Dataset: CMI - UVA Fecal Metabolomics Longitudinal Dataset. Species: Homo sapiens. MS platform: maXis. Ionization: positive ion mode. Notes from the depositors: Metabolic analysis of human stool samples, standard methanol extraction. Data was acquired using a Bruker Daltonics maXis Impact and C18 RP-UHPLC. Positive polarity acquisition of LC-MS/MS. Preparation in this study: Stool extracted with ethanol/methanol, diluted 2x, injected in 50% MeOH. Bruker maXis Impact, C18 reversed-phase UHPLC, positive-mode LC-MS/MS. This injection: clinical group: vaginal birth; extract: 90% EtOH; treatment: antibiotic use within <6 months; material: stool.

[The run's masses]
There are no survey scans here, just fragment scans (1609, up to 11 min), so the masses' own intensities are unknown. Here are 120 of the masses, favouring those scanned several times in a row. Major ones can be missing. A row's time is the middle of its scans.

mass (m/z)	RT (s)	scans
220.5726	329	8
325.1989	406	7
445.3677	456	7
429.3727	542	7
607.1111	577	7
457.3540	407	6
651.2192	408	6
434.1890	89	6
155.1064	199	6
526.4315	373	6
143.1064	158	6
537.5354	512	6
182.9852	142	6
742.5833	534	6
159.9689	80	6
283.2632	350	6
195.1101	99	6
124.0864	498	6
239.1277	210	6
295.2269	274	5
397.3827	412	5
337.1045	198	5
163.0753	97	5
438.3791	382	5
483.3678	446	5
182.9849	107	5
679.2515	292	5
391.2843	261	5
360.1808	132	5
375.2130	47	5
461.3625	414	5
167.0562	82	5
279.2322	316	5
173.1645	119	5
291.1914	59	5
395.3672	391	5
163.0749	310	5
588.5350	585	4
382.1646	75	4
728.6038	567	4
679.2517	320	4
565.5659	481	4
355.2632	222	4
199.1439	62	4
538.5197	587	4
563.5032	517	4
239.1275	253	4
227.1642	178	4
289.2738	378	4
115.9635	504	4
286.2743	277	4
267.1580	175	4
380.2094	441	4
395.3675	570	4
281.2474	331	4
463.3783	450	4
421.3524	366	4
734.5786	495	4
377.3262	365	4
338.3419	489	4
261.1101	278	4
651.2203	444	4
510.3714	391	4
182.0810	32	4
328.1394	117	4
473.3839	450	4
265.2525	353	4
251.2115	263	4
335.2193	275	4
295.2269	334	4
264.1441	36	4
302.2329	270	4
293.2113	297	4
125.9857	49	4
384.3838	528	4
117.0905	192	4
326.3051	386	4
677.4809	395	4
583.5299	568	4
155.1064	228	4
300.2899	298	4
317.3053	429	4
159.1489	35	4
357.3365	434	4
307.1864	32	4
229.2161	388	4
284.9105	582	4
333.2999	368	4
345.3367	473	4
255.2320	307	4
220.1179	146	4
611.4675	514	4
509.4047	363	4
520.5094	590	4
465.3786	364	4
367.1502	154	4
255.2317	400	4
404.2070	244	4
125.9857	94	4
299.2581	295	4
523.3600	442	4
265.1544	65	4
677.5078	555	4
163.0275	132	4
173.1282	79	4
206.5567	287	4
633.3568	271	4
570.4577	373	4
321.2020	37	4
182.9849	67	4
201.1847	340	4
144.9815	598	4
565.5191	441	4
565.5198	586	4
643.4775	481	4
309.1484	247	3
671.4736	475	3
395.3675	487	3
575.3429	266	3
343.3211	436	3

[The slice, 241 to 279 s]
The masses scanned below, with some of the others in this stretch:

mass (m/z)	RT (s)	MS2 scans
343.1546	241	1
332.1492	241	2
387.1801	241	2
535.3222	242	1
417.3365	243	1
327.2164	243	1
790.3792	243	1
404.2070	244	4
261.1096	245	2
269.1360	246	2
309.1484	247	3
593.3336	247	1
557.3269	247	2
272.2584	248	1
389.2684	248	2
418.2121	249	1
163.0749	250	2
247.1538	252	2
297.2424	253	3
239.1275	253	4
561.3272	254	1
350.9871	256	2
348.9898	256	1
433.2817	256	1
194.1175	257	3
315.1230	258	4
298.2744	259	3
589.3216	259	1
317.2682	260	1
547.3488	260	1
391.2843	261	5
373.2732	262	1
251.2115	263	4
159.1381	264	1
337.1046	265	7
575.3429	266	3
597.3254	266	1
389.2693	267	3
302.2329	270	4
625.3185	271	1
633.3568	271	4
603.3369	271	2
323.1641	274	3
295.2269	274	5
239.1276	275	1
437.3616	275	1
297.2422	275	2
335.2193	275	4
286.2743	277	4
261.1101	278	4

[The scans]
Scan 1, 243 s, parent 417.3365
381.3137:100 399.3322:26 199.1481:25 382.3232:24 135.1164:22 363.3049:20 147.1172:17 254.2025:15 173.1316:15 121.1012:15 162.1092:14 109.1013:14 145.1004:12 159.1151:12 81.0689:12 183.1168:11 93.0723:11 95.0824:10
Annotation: Ion formula C27H45O3+; adduct and structure open. Class: Steroids and steroid derivatives.
Peaks:
  81.0689 C6H9+
  109.1013 C8H13+
  121.1012 C9H13+
  135.1164 C10H15+
  145.1004 C11H13+
  147.1172 C11H15+
  173.1316 C13H17+
  183.1168 C14H15+
  199.1481 C15H19+
  254.2025 C19H26+•
  381.3137 C27H41O+ (2 H2O lost)

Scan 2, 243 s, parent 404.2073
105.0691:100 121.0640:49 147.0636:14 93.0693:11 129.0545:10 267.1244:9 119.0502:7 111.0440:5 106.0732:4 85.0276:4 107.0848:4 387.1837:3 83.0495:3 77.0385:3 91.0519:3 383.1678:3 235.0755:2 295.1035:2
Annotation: C22H30NO6+; most likely C22H26O6 as [M+NH4]+. No structure assigned.
Chance of each structure for C22H26O6 [M+NH4]+:
  Cc1ccc(C2OC3COC(c4ccc(C)cc4)OC3C(C(O)CO)O2)cc1: 0.47
  Cc1ccc(C2OCC(C(O)C(O)C3COC(c4ccc(C)cc4)O3)O2)cc1: 0.09
  Cc1ccccc1C1OC2COC(c3ccccc3C)OC2C(C(O)CO)O1: 0.04
  Cc1ccc(C2OCC(C3OC(c4ccc(C)cc4)OC3C(O)CO)O2)cc1: 0.03
  not listed: 0.37
Peaks:
  85.0276 C4H5O2+
  93.0693 C7H9+
  105.0691 C8H9+
  111.0440 C6H7O2+
  121.0640 C8H9O+
  129.0545 C6H9O3+

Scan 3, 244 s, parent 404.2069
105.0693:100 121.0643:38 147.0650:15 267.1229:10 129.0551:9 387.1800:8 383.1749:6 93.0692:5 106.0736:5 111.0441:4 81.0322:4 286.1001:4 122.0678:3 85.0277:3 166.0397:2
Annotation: C22H30NO6+; most likely C22H26O6 as [M+NH4]+. No structure assigned.
Chance of each structure for C22H26O6 [M+NH4]+:
  Cc1ccc(C2OC3COC(c4ccc(C)cc4)OC3C(C(O)CO)O2)cc1: 0.47
  Cc1ccc(C2OCC(C(O)C(O)C3COC(c4ccc(C)cc4)O3)O2)cc1: 0.09
  Cc1ccccc1C1OC2COC(c3ccccc3C)OC2C(C(O)CO)O1: 0.04
  Cc1ccc(C2OCC(C3OC(c4ccc(C)cc4)OC3C(O)CO)O2)cc1: 0.03
  not listed: 0.37
Peaks:
  93.0692 C7H9+
  105.0693 C8H9+
  111.0441 C6H7O2+
  121.0643 C8H9O+
  129.0551 C6H9O3+
  147.0650 C6H11O4+
  267.1229 C14H19O5+
  387.1800 C22H27O6+ (NH3 lost)

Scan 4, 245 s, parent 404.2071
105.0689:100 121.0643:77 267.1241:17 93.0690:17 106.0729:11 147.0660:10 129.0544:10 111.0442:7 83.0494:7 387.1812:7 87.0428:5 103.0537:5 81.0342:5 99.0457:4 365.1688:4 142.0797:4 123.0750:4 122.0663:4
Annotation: C22H30NO6+; most likely C22H26O6 as [M+NH4]+. No structure assigned.
Chance of each structure for C22H26O6 [M+NH4]+:
  Cc1ccc(C2OC3COC(c4ccc(C)cc4)OC3C(C(O)CO)O2)cc1: 0.47
  Cc1ccc(C2OCC(C(O)C(O)C3COC(c4ccc(C)cc4)O3)O2)cc1: 0.09
  Cc1ccccc1C1OC2COC(c3ccccc3C)OC2C(C(O)CO)O1: 0.04
  Cc1ccc(C2OCC(C3OC(c4ccc(C)cc4)OC3C(O)CO)O2)cc1: 0.03
  not listed: 0.37
Peaks:
  81.0342 C5H5O+
  83.0494 C5H7O+
  87.0428 C4H7O2+
  93.0690 C7H9+
  103.0537 C8H7+
  105.0689 C8H9+
  111.0442 C6H7O2+
  121.0643 C8H9O+
  129.0544 C6H9O3+
  267.1241 C17H17NO2+•

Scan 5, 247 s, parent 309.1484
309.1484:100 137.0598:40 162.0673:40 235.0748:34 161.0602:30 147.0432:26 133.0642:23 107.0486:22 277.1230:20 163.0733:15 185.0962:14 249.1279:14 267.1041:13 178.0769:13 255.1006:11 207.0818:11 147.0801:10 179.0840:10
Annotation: Ion formula C20H21O3+; adduct and structure open.
Peaks:
  107.0486 C7H7O+
  133.0642 C9H9O+
  137.0598 C8H9O2+
  147.0432 C9H7O2+
  147.0801 C10H11O+
  162.0673 C10H10O2+•
  178.0769 C14H10+•
  185.0962 C13H13O+
  235.0748 C16H11O2+ (C4H10O lost)
  255.1006 C16H15O3+ (C4H6 lost)
  309.1484 precursor

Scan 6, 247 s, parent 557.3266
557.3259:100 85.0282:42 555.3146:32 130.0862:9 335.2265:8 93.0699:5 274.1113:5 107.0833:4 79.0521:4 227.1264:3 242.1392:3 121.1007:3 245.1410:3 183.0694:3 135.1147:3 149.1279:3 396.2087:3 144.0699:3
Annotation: Small ions: 149.1279 C6H17N2O2+, 130.0862 C6H12NO2+, 121.1007 C9H13+, 93.0699 C7H9+, 85.0282 C4H5O2+.

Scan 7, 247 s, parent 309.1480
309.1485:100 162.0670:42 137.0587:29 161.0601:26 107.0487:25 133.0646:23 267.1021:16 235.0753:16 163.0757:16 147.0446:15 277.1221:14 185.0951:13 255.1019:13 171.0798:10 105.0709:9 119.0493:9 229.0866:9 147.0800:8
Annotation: Ion formula C20H21O3+; adduct and structure open.
Peaks:
  107.0487 C7H7O+
  119.0493 C8H7O+
  133.0646 C9H9O+
  137.0587 C8H9O2+
  147.0446 C9H7O2+
  147.0800 C10H11O+
  161.0601 C10H9O2+
  162.0670 C10H10O2+•
  163.0757 C10H11O2+
  171.0798 C12H11O+
  185.0951 C13H13O+
  235.0753 C16H11O2+ (C4H10O lost)
  277.1221 C19H17O2+ (CH4O lost)
  309.1485 precursor

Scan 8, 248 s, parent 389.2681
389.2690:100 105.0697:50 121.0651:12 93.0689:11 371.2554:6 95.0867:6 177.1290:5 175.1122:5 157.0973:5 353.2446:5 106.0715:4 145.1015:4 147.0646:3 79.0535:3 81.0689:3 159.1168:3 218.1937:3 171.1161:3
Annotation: Ion formula C24H37O4+; adduct and structure open.
Chance of each structure for C24H36O4 [M+H]+:
  CC1CCC2(C)C(CCC3C2CC(O)C2(C)C(C4=CC(=O)OC4)CCC32O)C1: 0.14
  C=C1C(=O)OCC1C1CCC2(O)C3CCC4CC(O)CCC4(C)C3CCC12C: 0.08
  3,12-Diketocholanic acid, CC(CCC(=O)O)C1CCC2C3CCC4CC(=O)CCC4(C)C3CC(=O)C12C: 0.06
  CC1OC(=O)C=C1C1CCC2(O)C3CCC4CC(O)CCC4(C)C3CCC12C: 0.06
  CC12CCC(O)CC1CCC1C2CCC2(C)C(C3=COC(=O)CC3)CCC12O: 0.06
  not listed: 0.60
Peaks:
  79.0535 C6H7+
  81.0689 C6H9+
  93.0689 C7H9+
  105.0697 C8H9+
  121.0651 C8H9O+
  145.1015 C11H13+
  147.0646 C6H11O4+
  159.1168 C12H15+
  171.1161 C13H15+
  175.1122 C12H15O+
  389.2690 precursor

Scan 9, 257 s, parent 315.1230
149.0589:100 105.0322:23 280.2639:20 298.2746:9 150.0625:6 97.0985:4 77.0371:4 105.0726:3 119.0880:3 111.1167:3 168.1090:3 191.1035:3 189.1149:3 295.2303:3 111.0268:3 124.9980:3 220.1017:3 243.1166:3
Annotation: Tentatively Diethylene glycol dibenzoate, O=C(OCCOCCOC(=O)c1ccccc1)c1ccccc1 (C18H18O5, [M+H]+).
Chance of each structure for C18H18O5 [M+H]+:
  Diethylene glycol dibenzoate, O=C(OCCOCCOC(=O)c1ccccc1)c1ccccc1: 0.52
  not listed: 0.48
Peaks:
  105.0322 C7H5O+
  149.0589 C9H9O2+

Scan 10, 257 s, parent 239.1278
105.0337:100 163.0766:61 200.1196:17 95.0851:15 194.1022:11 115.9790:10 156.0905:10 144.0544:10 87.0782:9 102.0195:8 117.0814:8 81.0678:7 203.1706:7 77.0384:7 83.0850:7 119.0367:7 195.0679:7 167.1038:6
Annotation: C13H19O4+; most likely C13H18O4 as [M+H]+. No structure assigned. Class: Benzene and substituted derivatives.
Peaks:
  77.0384 C6H5+
  83.0850 C6H11+
  95.0851 C7H11+
  105.0337 C7H5O+

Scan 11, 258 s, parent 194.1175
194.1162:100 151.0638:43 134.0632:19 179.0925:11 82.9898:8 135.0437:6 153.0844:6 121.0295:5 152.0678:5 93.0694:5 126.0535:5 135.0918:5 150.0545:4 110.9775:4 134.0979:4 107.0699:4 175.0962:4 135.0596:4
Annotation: C11H16NO2+; most likely C11H15NO2 as [M+H]+. No structure assigned.

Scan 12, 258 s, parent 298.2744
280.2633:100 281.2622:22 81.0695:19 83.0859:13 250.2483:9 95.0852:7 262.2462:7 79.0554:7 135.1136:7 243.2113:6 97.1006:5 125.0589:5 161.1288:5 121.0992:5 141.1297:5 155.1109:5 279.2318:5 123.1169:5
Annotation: Ion formula C18H36NO2+; adduct and structure open.
Peaks:
  81.0695 C6H9+
  83.0859 C6H11+
  95.0852 C7H11+
  97.1006 C7H13+
  123.1169 C9H15+
  125.0589 C7H9O2+
  280.2633 C18H34NO+ (H2O lost)

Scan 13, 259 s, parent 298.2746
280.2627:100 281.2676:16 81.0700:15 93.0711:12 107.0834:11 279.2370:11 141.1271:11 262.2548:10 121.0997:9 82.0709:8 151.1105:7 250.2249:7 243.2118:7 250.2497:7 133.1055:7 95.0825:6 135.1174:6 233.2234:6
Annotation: Best ion formula, uncertain: C18H36NO2+.
Peaks:
  81.0700 C6H9+
  135.1174 C10H15+
  141.1271 C9H17O+
  151.1105 C10H15O+
  280.2627 C18H34NO+ (H2O lost)

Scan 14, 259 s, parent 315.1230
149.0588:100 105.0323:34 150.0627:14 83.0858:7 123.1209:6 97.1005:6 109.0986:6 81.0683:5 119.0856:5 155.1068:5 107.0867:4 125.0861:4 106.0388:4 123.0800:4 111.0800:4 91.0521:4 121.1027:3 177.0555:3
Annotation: Tentatively Diethylene glycol dibenzoate, O=C(OCCOCCOC(=O)c1ccccc1)c1ccccc1 (C18H18O5, [M+H]+).
Chance of each structure for C18H18O5 [M+H]+:
  Diethylene glycol dibenzoate, O=C(OCCOCCOC(=O)c1ccccc1)c1ccccc1: 0.52
  not listed: 0.48
Peaks:
  83.0858 C6H11+
  97.1005 C7H13+
  105.0323 C7H5O+
  119.0856 C9H11+
  149.0588 C9H9O2+

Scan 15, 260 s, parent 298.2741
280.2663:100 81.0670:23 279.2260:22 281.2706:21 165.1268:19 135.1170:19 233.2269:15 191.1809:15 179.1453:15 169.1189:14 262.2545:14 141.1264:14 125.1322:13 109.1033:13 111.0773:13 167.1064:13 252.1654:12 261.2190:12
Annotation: Ion formula C18H36NO2+; adduct and structure open.

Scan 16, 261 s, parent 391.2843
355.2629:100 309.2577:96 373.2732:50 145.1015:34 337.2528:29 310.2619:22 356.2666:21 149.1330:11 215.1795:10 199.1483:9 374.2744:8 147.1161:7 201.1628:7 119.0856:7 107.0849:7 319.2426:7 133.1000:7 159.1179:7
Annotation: Neutral formula C24H38O4 ([M+H]+); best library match 12-Ketolithocholic acid, SMILES CC(CCC(=O)O)C1CCC2C3CCC4CC(O)CCC4(C)C3CC(=O)C12C. Class: Lipids and lipid-like molecules > Steroids and steroid derivatives.
Peaks:
  107.0849 C8H11+
  119.0856 C9H11+
  133.1000 C10H13+
  145.1015 C11H13+
  147.1161 C11H15+
  199.1483 C15H19+
  201.1628 C15H21+
  215.1795 C16H23+
  309.2577 C23H33+
  355.2629 C24H35O2+ (2 H2O lost)
  373.2732 C24H37O3+ (H2O lost)

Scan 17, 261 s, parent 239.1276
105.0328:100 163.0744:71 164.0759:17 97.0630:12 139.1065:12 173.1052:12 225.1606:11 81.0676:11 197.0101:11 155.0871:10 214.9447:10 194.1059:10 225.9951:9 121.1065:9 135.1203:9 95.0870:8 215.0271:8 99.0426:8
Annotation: Best ion formula, uncertain: C13H19O4+.
Peaks:
  105.0328 C7H5O+
  163.0744 C10H11O2+ (C3H8O2 lost)

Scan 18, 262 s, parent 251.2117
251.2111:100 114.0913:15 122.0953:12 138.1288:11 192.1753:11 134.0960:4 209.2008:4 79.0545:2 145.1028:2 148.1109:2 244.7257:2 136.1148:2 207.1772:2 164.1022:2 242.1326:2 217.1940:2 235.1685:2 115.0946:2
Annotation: C15H27N2O+; most likely C15H26N2O as [M+H]+. No structure assigned.

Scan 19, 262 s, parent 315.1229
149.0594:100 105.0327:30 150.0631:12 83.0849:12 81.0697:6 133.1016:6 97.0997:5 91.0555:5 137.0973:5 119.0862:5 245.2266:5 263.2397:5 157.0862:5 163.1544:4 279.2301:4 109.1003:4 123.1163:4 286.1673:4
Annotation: [M+H]+ of C18H18O5; a weak lead is Diethylene glycol dibenzoate, O=C(OCCOCCOC(=O)c1ccccc1)c1ccccc1 or something close to it.
Chance of each structure for C18H18O5 [M+H]+:
  Diethylene glycol dibenzoate, O=C(OCCOCCOC(=O)c1ccccc1)c1ccccc1: 0.43
  not listed: 0.57
Peaks:
  81.0697 C6H9+
  83.0849 C6H11+
  105.0327 C7H5O+
  133.1016 C10H13+
  149.0594 C9H9O2+
  157.0862 C8H13O3+

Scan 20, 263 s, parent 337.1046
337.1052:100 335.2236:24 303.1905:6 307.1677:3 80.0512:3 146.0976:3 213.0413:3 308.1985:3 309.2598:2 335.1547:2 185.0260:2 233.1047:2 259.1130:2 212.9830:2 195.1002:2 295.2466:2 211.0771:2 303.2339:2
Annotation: Best ion formula, uncertain: C18H18NaO5+. This ion alone may not settle the call.

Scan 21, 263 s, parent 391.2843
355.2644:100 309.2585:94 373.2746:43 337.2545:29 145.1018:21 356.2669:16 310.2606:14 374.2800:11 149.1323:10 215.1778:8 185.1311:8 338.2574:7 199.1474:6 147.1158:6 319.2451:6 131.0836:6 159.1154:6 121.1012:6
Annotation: Ion formula C24H39O4+; adduct and structure open. This scan alone may not settle the call.

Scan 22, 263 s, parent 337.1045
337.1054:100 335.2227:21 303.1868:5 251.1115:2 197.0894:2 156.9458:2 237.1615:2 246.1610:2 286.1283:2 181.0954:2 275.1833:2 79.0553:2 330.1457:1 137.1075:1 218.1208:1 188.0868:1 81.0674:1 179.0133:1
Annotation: Best ion formula, uncertain: C18H18NaO5+. This ion alone may not settle the call.

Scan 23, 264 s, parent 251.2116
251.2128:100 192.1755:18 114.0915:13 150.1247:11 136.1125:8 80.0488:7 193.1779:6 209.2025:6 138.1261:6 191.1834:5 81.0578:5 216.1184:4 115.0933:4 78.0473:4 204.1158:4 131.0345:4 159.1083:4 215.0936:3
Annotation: Small ions: 114.0915 C6H12NO+, 80.0488 C5H6N+.

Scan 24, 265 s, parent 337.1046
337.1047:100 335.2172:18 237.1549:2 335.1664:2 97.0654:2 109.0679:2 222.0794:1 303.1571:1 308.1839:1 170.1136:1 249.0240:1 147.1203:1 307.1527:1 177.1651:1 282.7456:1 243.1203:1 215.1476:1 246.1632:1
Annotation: Best ion formula, uncertain: C18H18NaO5+. This ion alone may not settle the call.

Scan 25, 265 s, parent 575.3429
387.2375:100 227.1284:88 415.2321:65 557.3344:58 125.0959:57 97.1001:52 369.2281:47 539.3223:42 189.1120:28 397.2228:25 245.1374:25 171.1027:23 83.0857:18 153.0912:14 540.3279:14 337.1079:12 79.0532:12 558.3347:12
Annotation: Best ion formula, uncertain: C29H51O11+.
Peaks:
  79.0532 C6H7+
  83.0857 C6H11+
  97.1001 C7H13+
  125.0959 C8H13O+
  153.0912 C9H13O2+
  189.1120 C9H17O4+
  245.1374 C12H21O5+
  387.2375 C20H35O7+
  415.2321 C21H35O8+

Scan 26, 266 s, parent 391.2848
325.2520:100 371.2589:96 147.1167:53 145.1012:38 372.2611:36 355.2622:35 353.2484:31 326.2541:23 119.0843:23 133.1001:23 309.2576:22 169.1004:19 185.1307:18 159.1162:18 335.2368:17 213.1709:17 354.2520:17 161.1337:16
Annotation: Ion formula C24H39O4+; adduct and structure open. Class: Steroids and steroid derivatives. This scan alone may not settle the call.
Peaks:
  119.0843 C9H11+
  133.1001 C10H13+
  145.1012 C11H13+
  147.1167 C11H15+
  159.1162 C12H15+
  169.1004 C13H13+
  309.2576 C23H33+
  325.2520 C23H33O+
  355.2622 C24H35O2+ (2 H2O lost)

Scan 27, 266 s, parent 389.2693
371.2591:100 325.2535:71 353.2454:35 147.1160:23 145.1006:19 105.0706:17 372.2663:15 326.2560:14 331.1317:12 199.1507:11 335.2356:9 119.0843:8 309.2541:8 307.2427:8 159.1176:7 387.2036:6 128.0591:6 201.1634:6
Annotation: Ion formula C24H37O4+; adduct and structure open. This scan alone may not settle the call.

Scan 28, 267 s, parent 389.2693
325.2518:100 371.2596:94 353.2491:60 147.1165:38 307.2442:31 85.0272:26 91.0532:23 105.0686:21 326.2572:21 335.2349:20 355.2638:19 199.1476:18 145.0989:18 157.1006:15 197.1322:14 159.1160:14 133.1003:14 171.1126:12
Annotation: Ion formula C24H37O4+; adduct and structure open. This scan alone may not settle the call.

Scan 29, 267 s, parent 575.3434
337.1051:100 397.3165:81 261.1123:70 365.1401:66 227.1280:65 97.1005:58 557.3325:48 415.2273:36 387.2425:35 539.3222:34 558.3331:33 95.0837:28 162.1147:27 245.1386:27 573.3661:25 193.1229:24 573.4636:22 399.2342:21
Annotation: Best ion formula, uncertain: C29H51O11+. This scan alone may not settle the call.

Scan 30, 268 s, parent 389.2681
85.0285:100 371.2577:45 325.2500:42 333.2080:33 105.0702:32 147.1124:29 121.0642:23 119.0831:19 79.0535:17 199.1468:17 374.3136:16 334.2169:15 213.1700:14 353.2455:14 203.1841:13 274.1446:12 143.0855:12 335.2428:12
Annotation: Ion formula C24H37O4+; adduct and structure open.

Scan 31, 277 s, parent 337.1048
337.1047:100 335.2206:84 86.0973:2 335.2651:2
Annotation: Best ion formula, uncertain: C18H18NaO5+. This ion alone may not settle the call.

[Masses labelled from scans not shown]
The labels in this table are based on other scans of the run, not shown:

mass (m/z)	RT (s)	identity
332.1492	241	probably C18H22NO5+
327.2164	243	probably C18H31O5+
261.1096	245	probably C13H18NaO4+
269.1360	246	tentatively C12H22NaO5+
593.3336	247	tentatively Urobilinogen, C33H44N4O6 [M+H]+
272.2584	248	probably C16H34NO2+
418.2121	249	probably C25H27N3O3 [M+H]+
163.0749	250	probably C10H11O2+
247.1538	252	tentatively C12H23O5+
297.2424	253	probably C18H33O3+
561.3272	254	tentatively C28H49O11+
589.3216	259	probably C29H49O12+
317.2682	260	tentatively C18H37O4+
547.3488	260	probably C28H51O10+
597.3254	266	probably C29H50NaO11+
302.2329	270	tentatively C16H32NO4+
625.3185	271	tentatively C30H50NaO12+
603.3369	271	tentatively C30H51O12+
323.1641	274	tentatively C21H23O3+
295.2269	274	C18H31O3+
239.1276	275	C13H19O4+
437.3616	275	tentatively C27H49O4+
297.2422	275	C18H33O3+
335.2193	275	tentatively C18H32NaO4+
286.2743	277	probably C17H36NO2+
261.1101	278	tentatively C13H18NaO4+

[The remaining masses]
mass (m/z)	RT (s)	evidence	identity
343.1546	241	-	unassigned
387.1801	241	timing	probably [M+H]+ of the molecule that gives 404.2070 (C22H26O6)
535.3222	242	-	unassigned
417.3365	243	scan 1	C27H45O3+
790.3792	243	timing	probably [2M+NH4]+ of the molecule that gives 404.2070 (C22H26O6)
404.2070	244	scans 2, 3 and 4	probably C22H26O6 [M+NH4]+
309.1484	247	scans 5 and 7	C20H21O3+
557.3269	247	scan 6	unassigned
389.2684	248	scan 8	C24H37O4+
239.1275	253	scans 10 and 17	probably C13H18O4 [M+H]+
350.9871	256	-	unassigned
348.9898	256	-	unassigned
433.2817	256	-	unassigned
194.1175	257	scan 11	probably C11H15NO2 [M+H]+
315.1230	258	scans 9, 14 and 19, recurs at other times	tentatively Diethylene glycol dibenzoate, C18H18O5 [M+H]+, usually a lab contaminant (perhaps background, or a peak's tail)
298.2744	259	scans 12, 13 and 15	C18H36NO2+
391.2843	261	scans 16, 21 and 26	putatively 12-Ketolithocholic acid, C24H38O4 [M+H]+
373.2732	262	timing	probably [M+H-H2O]+ of the molecule that gives 391.2843 (putatively 12-Ketolithocholic acid)
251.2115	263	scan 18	probably C15H26N2O [M+H]+
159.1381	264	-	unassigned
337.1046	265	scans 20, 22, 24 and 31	tentatively C18H18NaO5+
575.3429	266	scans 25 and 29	tentatively C29H51O11+
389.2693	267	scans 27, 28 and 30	probably C24H37O4+
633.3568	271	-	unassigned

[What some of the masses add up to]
- At 244 s, 3 masses probably come from one molecule, C22H26O6: 404.2070 [M+NH4]+, 387.1801 [M+H]+ and 790.3792 [2M+NH4]+.
- At 261 s, 2 masses probably come from one molecule, putatively 12-Ketolithocholic acid (C24H38O4): 391.2843 [M+H]+ and 373.2732 [M+H-H2O]+.